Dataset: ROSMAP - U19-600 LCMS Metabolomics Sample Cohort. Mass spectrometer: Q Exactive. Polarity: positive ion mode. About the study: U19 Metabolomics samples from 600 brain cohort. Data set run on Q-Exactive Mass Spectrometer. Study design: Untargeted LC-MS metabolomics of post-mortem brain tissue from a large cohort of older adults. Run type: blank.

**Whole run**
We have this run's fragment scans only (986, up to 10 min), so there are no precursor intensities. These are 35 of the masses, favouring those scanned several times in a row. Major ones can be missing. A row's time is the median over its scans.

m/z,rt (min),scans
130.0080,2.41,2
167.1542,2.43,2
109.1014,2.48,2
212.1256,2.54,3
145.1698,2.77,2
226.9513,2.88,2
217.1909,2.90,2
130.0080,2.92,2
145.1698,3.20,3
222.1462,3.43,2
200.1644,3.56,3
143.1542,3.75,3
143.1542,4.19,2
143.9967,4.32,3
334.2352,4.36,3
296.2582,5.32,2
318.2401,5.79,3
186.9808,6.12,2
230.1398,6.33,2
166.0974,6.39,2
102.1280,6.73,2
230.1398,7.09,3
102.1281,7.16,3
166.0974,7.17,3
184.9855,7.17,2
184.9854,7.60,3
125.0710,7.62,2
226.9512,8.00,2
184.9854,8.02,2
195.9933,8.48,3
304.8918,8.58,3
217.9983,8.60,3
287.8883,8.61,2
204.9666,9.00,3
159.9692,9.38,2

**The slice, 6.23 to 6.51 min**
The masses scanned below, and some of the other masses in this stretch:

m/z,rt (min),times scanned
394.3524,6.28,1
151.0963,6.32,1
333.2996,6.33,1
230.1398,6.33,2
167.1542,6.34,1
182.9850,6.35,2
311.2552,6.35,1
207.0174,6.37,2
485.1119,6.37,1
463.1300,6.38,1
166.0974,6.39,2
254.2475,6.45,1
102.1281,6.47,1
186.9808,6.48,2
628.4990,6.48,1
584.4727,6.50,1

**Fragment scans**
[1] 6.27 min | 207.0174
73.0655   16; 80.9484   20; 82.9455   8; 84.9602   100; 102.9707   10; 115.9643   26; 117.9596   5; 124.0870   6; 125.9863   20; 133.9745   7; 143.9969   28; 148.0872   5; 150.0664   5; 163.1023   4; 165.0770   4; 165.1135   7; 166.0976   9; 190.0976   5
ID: Likely inorganic or metal-containing ion.

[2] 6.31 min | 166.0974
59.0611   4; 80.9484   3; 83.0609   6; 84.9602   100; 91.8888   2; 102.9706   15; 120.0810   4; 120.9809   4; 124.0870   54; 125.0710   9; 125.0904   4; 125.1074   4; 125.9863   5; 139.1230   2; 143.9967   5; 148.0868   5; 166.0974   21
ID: Ion C8H12N3O+, likely [M+H]+ of C8H11N3O; structure open. Some main peaks are unassigned, so the spectrum may be mixed.

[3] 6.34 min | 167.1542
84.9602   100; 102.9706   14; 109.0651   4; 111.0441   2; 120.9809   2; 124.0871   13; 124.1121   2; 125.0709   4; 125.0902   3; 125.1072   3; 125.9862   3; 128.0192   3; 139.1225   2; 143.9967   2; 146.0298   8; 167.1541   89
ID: Ion formula probably C10H19N2+. This spectrum alone may not be enough to confirm it. Some main peaks are unassigned, so the spectrum may be mixed.

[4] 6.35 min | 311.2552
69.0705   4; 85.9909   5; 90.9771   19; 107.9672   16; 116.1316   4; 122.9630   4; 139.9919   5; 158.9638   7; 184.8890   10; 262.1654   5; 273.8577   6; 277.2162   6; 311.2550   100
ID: Composition C17H36NaO3+; not identified further. This ion alone may not settle the call.

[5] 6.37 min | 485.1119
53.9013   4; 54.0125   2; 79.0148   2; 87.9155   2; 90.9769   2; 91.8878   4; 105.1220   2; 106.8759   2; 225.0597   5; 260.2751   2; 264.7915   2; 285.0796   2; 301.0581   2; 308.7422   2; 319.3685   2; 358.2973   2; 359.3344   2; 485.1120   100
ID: Composition C23H21F3N2NaO3S+; not identified further. This ion alone may not settle the call.

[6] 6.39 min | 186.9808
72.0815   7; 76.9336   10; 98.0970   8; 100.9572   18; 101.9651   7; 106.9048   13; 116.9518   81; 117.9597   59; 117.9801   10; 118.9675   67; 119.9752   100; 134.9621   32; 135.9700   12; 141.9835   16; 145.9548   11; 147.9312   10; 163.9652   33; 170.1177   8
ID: Likely inorganic or metal-containing ion.

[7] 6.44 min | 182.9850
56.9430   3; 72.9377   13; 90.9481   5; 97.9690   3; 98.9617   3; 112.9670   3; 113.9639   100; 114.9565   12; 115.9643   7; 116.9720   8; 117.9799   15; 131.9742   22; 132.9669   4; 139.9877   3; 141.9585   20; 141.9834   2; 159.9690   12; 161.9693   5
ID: Likely inorganic or metal-containing ion.

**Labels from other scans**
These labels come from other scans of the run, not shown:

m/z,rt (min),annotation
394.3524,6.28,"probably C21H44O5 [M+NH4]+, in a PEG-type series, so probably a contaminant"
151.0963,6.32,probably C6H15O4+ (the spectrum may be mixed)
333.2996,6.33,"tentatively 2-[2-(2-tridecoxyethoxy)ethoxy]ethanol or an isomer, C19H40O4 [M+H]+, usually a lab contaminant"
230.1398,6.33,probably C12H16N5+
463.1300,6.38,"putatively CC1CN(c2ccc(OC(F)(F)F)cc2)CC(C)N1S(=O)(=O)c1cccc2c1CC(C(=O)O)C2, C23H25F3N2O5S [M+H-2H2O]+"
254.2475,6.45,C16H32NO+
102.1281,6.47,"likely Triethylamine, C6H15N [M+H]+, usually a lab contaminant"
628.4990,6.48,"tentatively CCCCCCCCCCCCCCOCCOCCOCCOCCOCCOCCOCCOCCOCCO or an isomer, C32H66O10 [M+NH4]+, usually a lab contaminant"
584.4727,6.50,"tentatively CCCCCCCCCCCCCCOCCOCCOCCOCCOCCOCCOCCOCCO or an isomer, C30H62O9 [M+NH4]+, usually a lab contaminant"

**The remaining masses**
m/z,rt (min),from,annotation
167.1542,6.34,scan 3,tentatively C10H19N2+ (the spectrum may be mixed)
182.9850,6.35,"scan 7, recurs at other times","probably an inorganic or metal-containing ion (perhaps background, or a peak's tail)"
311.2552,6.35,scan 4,probably C17H36NaO3+
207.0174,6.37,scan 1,probably an inorganic or metal-containing ion
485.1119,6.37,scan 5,probably C23H21F3N2NaO3S+
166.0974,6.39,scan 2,probably C8H11N3O [M+H]+ (the spectrum may be mixed)
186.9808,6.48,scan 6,probably an inorganic or metal-containing ion